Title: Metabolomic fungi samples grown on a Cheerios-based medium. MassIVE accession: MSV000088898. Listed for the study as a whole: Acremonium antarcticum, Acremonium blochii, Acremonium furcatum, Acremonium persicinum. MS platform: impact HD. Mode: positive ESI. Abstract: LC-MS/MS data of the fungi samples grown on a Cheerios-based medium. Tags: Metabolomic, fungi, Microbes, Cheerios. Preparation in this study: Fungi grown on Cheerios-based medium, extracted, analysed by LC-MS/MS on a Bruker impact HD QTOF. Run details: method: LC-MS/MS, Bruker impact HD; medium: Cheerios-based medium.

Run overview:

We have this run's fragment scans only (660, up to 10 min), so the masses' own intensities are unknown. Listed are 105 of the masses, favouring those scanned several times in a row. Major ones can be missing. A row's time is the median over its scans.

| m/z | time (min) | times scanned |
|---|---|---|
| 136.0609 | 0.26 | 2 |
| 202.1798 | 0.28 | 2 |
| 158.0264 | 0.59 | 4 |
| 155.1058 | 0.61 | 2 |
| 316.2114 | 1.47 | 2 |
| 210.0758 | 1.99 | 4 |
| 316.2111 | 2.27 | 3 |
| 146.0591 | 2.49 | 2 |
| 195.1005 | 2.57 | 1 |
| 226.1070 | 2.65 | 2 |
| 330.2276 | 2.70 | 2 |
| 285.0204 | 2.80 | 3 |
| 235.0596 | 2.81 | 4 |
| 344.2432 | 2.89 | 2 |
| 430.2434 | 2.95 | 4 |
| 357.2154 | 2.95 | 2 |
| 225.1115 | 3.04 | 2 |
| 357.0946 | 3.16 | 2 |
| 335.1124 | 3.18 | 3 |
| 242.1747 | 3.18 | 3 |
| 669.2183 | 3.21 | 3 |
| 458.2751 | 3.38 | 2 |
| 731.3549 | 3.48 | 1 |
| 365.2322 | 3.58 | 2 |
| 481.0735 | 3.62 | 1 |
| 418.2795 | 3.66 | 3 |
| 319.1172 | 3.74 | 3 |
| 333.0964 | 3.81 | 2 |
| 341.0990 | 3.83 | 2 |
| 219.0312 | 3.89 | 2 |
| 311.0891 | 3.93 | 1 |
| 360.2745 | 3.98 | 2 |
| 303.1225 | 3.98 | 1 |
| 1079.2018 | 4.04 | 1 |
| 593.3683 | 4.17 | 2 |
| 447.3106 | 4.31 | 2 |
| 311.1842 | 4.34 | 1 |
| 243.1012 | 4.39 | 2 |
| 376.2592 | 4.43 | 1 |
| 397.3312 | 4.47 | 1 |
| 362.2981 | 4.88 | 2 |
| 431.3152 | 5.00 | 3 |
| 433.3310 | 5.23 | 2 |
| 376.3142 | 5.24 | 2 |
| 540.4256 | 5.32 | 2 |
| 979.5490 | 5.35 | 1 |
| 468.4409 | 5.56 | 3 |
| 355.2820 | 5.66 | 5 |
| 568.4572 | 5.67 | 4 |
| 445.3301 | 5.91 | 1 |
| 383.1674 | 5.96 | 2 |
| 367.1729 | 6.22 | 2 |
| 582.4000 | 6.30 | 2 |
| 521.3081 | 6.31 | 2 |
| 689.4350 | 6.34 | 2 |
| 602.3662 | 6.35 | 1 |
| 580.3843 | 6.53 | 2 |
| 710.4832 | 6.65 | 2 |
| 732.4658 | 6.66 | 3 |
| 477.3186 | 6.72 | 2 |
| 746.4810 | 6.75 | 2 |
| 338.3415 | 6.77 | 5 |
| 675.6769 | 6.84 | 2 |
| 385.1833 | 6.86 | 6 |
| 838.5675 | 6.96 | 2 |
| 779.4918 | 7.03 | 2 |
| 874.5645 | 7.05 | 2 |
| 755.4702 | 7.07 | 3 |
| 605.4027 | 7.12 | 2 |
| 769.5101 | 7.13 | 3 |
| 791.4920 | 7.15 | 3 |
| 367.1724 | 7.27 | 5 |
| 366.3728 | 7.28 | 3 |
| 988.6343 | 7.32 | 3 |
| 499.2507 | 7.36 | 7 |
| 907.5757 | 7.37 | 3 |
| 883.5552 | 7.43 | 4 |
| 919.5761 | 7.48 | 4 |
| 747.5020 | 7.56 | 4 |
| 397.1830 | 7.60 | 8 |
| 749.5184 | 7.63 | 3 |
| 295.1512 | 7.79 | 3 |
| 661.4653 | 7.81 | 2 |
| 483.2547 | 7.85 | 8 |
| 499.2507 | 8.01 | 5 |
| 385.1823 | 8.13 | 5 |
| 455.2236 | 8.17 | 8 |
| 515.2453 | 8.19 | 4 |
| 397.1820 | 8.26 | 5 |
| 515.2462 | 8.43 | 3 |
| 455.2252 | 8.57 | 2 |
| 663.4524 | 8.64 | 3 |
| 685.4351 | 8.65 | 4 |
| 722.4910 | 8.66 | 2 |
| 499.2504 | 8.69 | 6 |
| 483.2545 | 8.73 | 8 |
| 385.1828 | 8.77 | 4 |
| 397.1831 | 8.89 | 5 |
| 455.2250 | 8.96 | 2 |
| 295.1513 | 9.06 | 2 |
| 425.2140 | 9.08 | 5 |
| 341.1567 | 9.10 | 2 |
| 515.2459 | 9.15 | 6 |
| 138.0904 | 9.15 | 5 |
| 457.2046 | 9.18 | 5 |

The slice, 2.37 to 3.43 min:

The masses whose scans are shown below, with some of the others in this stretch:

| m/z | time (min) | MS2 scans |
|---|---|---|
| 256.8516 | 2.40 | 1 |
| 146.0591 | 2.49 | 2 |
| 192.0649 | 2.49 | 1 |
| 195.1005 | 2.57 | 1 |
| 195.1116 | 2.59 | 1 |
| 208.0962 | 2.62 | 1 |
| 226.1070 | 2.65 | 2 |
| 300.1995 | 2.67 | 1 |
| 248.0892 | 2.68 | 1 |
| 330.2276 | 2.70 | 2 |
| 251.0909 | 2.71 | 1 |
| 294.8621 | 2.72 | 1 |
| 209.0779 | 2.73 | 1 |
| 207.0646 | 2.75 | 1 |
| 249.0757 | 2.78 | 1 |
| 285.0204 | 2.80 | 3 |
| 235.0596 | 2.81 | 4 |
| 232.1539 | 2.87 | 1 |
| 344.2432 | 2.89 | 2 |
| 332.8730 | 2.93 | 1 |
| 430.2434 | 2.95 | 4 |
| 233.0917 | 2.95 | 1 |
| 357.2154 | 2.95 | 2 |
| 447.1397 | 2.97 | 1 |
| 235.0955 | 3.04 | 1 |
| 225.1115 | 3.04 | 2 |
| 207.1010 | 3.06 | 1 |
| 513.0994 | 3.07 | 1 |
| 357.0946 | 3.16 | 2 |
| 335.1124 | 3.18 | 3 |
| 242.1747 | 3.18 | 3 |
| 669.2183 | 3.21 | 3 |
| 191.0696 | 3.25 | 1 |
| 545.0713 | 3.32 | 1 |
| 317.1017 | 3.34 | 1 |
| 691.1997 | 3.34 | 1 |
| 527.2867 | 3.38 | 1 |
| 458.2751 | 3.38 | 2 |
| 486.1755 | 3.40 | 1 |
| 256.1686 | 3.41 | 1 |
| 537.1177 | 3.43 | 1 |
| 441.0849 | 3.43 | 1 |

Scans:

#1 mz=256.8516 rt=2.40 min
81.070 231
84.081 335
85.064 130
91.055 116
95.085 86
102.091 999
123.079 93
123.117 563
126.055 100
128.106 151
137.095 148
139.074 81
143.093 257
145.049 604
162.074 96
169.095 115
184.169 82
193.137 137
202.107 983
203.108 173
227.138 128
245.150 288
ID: Unassigned.

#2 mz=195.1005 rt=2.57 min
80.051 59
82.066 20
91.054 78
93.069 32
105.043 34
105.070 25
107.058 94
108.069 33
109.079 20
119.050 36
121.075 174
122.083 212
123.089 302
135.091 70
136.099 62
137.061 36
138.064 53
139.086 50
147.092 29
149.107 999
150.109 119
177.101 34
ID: Low-mass fragments fit 149.107 C9H13N2+, 139.086 C7H11N2O+, 135.091 C8H11N2+, 121.075 C7H9N2+, 91.054 C7H7+.

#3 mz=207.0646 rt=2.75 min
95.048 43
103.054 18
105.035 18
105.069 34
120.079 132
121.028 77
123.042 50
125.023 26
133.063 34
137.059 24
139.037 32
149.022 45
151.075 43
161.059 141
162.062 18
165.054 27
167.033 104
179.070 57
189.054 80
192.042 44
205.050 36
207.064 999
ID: Neutral losses: H2O to 189.054, C2H2O to 165.054, CH2O2 to 161.059, C2H2O3 to 133.063. Low-mass fragments fit 151.075 C9H11O2+, 125.023 C6H5O3+, 105.069 C8H9+, 103.054 C8H7+.

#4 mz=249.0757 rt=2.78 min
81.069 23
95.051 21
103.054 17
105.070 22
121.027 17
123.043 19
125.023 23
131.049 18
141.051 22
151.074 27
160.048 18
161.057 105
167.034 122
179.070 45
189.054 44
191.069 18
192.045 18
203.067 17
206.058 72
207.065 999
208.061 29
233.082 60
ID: Ion C13H13O5+, likely [M+H]+ of C13H12O5; structure open.
Peaks: 179.070 C10H11O3+; 189.054 C11H9O3+; 207.065 C11H11O4+

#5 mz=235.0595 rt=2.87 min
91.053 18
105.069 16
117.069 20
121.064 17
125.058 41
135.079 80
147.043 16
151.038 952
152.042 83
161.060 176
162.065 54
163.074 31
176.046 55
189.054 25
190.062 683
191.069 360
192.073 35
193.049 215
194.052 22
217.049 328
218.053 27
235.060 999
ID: Ion C12H11O5+, likely [M+H]+ of C12H10O5; structure open.
Possible structures for C12H10O5 [M+H]+ (probability): Cc1cc(O)cc2oc(CC(=O)O)cc(=O)c12 (in silico): 0.09; 2-(5-hydroxy-7-methyl-2-oxochromen-4-yl)acetic acid, Cc1cc(O)c2c(CC(=O)O)cc(=O)oc2c1: 0.05; COc1ccc2c(CC(=O)O)cc(=O)oc2c1: 0.03; not listed: 0.83
Peaks: 135.079 C9H11O+; 151.038 C8H7O3+; 161.060 C10H9O2+; 190.062 C11H10O3+•; 191.069 C11H11O3+; 193.049 C10H9O4+; 217.049 C12H9O4+; 235.060 C12H11O5+ precursor

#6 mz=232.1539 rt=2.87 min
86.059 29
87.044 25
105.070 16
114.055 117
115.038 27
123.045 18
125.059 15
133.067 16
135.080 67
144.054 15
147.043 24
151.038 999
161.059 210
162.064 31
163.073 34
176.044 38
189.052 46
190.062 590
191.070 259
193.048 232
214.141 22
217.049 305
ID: Tentative composition C11H22NO4+. Much of the strong signal is not assigned to this ion.

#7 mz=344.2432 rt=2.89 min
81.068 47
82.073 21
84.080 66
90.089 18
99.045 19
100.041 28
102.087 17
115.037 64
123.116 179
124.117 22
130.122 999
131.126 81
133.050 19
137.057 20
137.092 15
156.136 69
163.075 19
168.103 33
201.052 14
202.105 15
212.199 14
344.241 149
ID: Ion C18H34NO5+, likely [M+H]+ of C18H33NO5; structure open. A better scan would help confirm this.
Peaks: 84.080 C5H10N+; 123.116 C9H15+; 130.122 C7H16NO+; 344.241 C18H34NO5+ precursor

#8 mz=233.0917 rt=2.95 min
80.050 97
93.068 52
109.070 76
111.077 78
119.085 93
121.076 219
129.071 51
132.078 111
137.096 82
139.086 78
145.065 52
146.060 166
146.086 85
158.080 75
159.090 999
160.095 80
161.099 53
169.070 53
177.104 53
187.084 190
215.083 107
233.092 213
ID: Tentative composition C12H13N2O3+. This ion alone may not settle the call.
Peaks: 119.085 C9H11+; 121.076 C7H9N2+; 137.096 C9H13O+; 146.060 C9H8NO+; 159.090 C10H11N2+; 233.092 C12H13N2O3+ precursor

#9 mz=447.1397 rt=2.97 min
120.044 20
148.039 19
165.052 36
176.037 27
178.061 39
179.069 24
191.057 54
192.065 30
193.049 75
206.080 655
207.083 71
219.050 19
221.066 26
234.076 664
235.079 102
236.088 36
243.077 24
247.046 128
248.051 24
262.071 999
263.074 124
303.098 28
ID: Putatively Trichodermamide C (C21H22N2O9, [M+H]+): COc1ccc2cc(N(C)C(=O)C3=NOC4C(O)C=CC(O)C4(O)C3)c(=O)oc2c1OC. (Phenylpropanoids and polyketides > Coumarins and derivatives).
Peaks: 120.044 C7H6NO+; 148.039 C8H6NO2+; 179.069 C10H11O3+; 192.065 C10H10NO3+; 193.049 C10H9O4+; 206.080 C11H12NO3+; 234.076 C12H12NO4+ (piece *N(C)c1cc2ccc(OC)c(OC)c2oc1=O); 247.046 C12H9NO5+•; 262.071 C13H12NO5+ (piece *C(=O)N(C)c1cc2ccc(OC)c(OC)c2oc1=O)

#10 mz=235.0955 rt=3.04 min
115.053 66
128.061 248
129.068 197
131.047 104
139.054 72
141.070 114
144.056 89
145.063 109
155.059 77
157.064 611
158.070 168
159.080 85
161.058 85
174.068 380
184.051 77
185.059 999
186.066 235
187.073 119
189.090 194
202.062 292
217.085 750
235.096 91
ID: Ion C13H15O4+, likely [M+H]+ of C13H14O4; structure open.
Peaks: 115.053 C9H7+; 128.061 C10H8+•; 131.047 C9H7O+; 139.054 C11H7+; 141.070 C11H9+; 145.063 C10H9O+; 157.064 C11H9O+; 159.080 C11H11O+; 161.058 C10H9O2+; 185.059 C12H9O2+; 186.066 C12H10O2+•; 189.090 C12H13O2+; 202.062 C12H10O3+•; 217.085 C13H13O3+; 235.096 C13H15O4+ precursor

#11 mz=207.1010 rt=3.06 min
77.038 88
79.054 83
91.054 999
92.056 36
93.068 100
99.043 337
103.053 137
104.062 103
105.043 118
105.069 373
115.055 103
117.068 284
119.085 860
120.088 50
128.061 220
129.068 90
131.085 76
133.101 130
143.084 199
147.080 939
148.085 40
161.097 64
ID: Level 3: related to the [M+H-H2O]+ ion of acremine A, CC(C)(O)C=CC1=CC(=O)C(C)(O)CC1O, with -H2 (-2.0157 Da). Ion formula C12H15O3+. The scaffold is a hypothesis.
Peaks: 77.038 C6H5+; 79.054 C6H7+; 91.054 C7H7+; 103.053 C8H7+; 104.062 C8H8+•; 105.069 C8H9+; 117.068 C9H9+; 119.085 C9H11+; 128.061 C10H8+•; 131.085 C10H11+; 133.101 C10H13+; 143.084 C11H11+; 147.080 C10H11O+

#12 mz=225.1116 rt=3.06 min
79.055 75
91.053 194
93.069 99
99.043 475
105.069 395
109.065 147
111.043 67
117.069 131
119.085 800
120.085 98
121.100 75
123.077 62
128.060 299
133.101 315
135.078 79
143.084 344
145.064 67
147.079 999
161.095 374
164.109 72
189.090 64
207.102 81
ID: Ion C12H17O4+, likely [M+H]+ of C12H16O4; structure open.
Peaks: 93.069 C7H9+; 99.043 C5H7O2+; 105.069 C8H9+; 109.065 C7H9O+; 111.043 C6H7O2+; 117.069 C9H9+; 119.085 C9H11+; 121.100 C9H13+; 133.101 C10H13+; 143.084 C11H11+; 145.064 C10H9O+; 147.079 C10H11O+; 161.095 C11H13O+; 189.090 C12H13O2+

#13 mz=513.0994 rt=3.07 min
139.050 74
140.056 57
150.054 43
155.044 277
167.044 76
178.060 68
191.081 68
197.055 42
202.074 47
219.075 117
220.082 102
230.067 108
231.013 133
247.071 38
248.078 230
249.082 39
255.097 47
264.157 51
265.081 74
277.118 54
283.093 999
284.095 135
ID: Ion C21H25N2O9S2+, likely [M+H]+ of C21H24N2O9S2; structure open.
Possible structures for C21H24N2O9S2 [M+H]+ (probability): Pretrichodermamide F, COc1ccc(C2SSC34CC5(O)C(O)C=CC(O)C5ON3C(=O)C2N(C)C4=O)c(O)c1OC: 0.21; not listed: 0.79
Peaks: 139.050 C6H7N2O2+; 150.054 C8H8NO2+; 155.044 C6H7N2O3+; 167.044 C7H7N2O3+; 191.081 C10H11N2O2+; 197.055 C8H9N2O4+; 219.075 C11H11N2O3+; 220.082 C9H18NOS2+; 248.078 C12H12N2O4+•; 264.157 C15H22NO3+; 277.118 C14H17N2O4+; 283.093 C13H19N2OS2+

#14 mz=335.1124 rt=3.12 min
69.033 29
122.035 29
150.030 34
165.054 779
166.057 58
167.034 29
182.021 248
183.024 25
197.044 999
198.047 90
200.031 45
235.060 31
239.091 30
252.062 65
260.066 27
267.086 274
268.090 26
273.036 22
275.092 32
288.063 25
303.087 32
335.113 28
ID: Tentatively COC1=CC(=O)CC(C)C12Oc1c(O)c(OC)cc(OC)c1C2=O or a related isomer (C17H18O7, [M+H]+). Likely class: Benzofurans.
Possible structures for C17H18O7 [M+H]+ (probability): COC1=CC(=O)CC(C)C12Oc1c(O)c(OC)cc(OC)c1C2=O: 0.36; COC1=CC(=O)CC(C)C12Oc1cc(OC)c(O)c(OC)c1C2=O (in silico): 0.04; not listed: 0.60
Peaks: 165.054 C9H9O3+; 182.021 C8H6O5+•; 197.044 C9H9O5+; 267.086 C13H15O6+; 335.113 C17H19O7+ precursor

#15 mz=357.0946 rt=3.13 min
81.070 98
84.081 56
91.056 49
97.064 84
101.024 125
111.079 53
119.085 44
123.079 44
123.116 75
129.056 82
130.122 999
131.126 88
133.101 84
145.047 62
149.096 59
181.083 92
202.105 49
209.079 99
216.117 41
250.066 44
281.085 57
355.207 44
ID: Comes out with scan 14, and the two masses fit one molecule, C17H18O7, as [M+H]+ there and [M+Na]+ here. Going by this scan only: Tentative composition C19H17O7+. A better scan would help confirm this. Much of the strong signal is not assigned to this ion.

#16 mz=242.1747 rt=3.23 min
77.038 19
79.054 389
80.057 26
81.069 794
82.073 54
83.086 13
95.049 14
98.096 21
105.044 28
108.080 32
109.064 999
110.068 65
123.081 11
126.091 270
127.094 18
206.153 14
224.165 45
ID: Ion C13H24NO3+, likely [M+H]+ of C13H23NO3; structure open.
Peaks: 79.054 C6H7+; 81.069 C6H9+; 109.064 C7H9O+; 126.091 C7H12NO+

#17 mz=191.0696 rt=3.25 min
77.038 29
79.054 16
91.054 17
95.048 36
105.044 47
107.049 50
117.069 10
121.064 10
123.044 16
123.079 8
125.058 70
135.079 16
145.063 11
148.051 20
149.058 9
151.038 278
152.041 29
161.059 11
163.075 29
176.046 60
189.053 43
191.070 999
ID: [M+H]+ of C11H10O3; best candidate, uncertain: Altechromone A, Cc1cc(=O)c2c(C)cc(O)cc2o1. Likely class: Benzopyrans.
Possible structures for C11H10O3 [M+H]+ (probability): Altechromone A, Cc1cc(=O)c2c(C)cc(O)cc2o1: 0.52; 7-Hydroxy-3,5-dimethyl-1H-isochromen-1-one, Cc1cc2c(C)cc(O)cc2c(=O)o1: 0.07; 6-hydroxy-2,7-dimethylchromen-4-one, Cc1cc(=O)c2cc(O)c(C)cc2o1: 0.07; 7-hydroxy-2,8-dimethylchromen-4-one, Cc1cc(=O)c2ccc(O)c(C)c2o1: 0.07; not listed: 0.27
Peaks: 77.038 C6H5+; 79.054 C6H7+; 91.054 C7H7+; 95.048 C6H7O+; 107.049 C7H7O+; 125.058 C7H9O2+; 135.079 C9H11O+; 151.038 C8H7O3+; 161.059 C10H9O2+; 163.075 C10H11O2+; 176.046 C10H8O3+•; 191.070 C11H11O3+ precursor

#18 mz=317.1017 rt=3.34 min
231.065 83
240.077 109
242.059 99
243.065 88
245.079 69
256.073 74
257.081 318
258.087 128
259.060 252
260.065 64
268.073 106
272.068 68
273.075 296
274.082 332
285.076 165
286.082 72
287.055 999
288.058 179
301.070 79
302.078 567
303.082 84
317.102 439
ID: Ion formula C17H17O6+; adduct and structure open.
Peaks: 231.065 C13H11O4+; 240.077 C15H12O3+•; 243.065 C14H11O4+; 245.079 C14H13O4+; 257.081 C15H13O4+; 259.060 C14H11O5+; 268.073 C16H12O4+•; 273.075 C15H13O5+; 274.082 C15H14O5+•; 285.076 C16H13O5+; 287.055 C15H11O6+; 301.070 C16H13O6+; 302.078 C16H14O6+•; 317.102 C17H17O6+ precursor

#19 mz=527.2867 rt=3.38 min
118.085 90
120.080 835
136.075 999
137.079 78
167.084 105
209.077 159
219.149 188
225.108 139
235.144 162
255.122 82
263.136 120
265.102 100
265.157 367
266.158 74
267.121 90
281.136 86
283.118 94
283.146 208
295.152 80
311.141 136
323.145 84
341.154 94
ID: Ion C28H39N4O6+, likely [M+H]+ of C28H38N4O6; structure open. Likely class: Polypeptides.
Possible structures for C28H38N4O6 [M+H]+ (probability): CC(C)C(N)C(=O)NC(Cc1ccc(O)cc1)C(=O)NC(Cc1ccccc1)C(=O)NC(C(=O)O)C(C)C (in silico): 0.19; not listed: 0.81
Peaks: 120.080 C8H10N+; 136.075 C8H10NO+; 167.084 C13H11+; 225.108 C7H17N2O6+; 265.157 C19H21O+; 267.121 C14H19O5+; 281.136 C15H21O5+; 283.118 C15H15N4O2+; 283.146 C22H19+

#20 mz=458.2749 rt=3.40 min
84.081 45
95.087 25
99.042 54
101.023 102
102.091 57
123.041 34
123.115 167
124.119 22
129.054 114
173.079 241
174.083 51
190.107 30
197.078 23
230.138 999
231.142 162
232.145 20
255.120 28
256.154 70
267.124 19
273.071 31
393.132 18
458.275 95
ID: Ion C23H40NO8+, likely [M+H]+ of C23H39NO8; structure open.
Possible structures for C23H39NO8 [M+H]+ (probability): CCOC(=O)CCC(=O)OCCN1C(C)(C)CC(OC(=O)CCC(=O)OCC)CC1(C)C (in silico): 0.22; not listed: 0.78
Peaks: 84.081 C5H10N+; 101.023 C4H5O3+; 102.091 C5H12NO+; 123.115 C9H15+; 129.054 C6H9O3+; 173.079 C8H13O4+; 230.138 C11H20NO4+; 256.154 C13H22NO4+; 458.275 C23H40NO8+ precursor

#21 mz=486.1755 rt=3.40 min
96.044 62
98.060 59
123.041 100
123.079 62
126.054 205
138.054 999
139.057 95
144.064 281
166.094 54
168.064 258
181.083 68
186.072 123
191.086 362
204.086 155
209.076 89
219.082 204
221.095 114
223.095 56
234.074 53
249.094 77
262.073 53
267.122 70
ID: Tentative composition C25H28NO9+.
Peaks: 96.044 C5H6NO+; 98.060 C5H8NO+; 126.054 C6H8NO2+; 138.054 C7H8NO2+; 144.064 C6H10NO3+; 168.064 C8H10NO3+; 204.086 C8H14NO5+; 221.095 C16H13O+; 223.095 C12H15O4+; 249.094 C10H17O7+; 267.122 C14H19O5+

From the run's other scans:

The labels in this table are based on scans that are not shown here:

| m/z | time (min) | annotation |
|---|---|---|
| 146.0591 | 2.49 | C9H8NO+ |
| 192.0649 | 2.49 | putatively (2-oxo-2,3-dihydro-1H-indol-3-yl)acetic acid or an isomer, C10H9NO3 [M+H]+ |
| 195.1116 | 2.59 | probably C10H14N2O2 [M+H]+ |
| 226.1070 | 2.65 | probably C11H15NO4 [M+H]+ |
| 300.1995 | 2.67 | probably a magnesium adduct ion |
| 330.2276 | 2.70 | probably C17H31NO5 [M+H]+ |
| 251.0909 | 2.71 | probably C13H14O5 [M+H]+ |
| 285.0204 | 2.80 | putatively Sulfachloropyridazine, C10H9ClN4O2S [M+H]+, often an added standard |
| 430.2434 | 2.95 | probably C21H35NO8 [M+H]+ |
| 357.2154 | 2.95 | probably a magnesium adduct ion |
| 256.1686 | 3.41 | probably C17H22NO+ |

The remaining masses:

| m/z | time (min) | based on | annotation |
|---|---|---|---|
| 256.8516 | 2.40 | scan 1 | unassigned |
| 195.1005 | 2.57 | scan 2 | unassigned |
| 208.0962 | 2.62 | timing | probably [M+H-H2O]+ of the molecule that gives 226.1070 (C11H15NO4) |
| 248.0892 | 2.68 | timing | probably [M+Na]+ of the molecule that gives 226.1070 (C11H15NO4) |
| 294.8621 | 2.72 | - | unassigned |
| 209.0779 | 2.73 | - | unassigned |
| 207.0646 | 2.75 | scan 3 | unassigned |
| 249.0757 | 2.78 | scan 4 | probably C13H12O5 [M+H]+ |
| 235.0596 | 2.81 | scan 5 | probably C12H10O5 [M+H]+ |
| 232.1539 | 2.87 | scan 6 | tentatively C11H22NO4+ (the spectrum may be mixed) |
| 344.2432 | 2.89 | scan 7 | probably C18H33NO5 [M+H]+ |
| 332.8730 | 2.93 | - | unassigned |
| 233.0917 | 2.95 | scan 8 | tentatively C12H13N2O3+ |
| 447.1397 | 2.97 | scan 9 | putatively Trichodermamide C, C21H22N2O9 [M+H]+ |
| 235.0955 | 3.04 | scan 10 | probably C13H14O4 [M+H]+ |
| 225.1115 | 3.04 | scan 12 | probably C12H16O4 [M+H]+ |
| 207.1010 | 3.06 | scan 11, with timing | probably [M+H-H2O]+ of the molecule that gives 225.1115 (C12H16O4) |
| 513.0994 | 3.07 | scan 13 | probably C21H24N2O9S2 [M+H]+ |
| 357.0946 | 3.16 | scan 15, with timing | tentatively C19H17O7+ (the spectrum may be mixed), though it may just be [M+Na]+ of the molecule that gives 335.1124 (tentatively COC1=CC(=O)CC(C)C12Oc1c(O)c(OC)cc(OC)c1C2=O or an isomer) |
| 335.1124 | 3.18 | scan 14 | tentatively COC1=CC(=O)CC(C)C12Oc1c(O)c(OC)cc(OC)c1C2=O or an isomer, C17H18O7 [M+H]+ |
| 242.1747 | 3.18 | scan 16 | probably C13H23NO3 [M+H]+ |
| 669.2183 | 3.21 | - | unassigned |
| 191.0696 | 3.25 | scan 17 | tentatively Altechromone A, C11H10O3 [M+H]+ |
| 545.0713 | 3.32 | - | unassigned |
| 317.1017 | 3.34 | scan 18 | C17H17O6+ |
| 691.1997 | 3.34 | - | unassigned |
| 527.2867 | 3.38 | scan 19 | probably C28H38N4O6 [M+H]+ |
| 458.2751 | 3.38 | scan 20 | probably C23H39NO8 [M+H]+ |
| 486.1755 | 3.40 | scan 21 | tentatively C25H28NO9+ |
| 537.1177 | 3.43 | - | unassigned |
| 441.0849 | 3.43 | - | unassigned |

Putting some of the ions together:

- At 2.65 min, 3 masses probably come from one molecule, C11H15NO4: 226.1070 [M+H]+, 248.0892 [M+Na]+ and 208.0962 [M+H-H2O]+.
- At 3.04 min, 2 masses probably come from one molecule, C12H16O4: 225.1115 [M+H]+ and 207.1010 [M+H-H2O]+.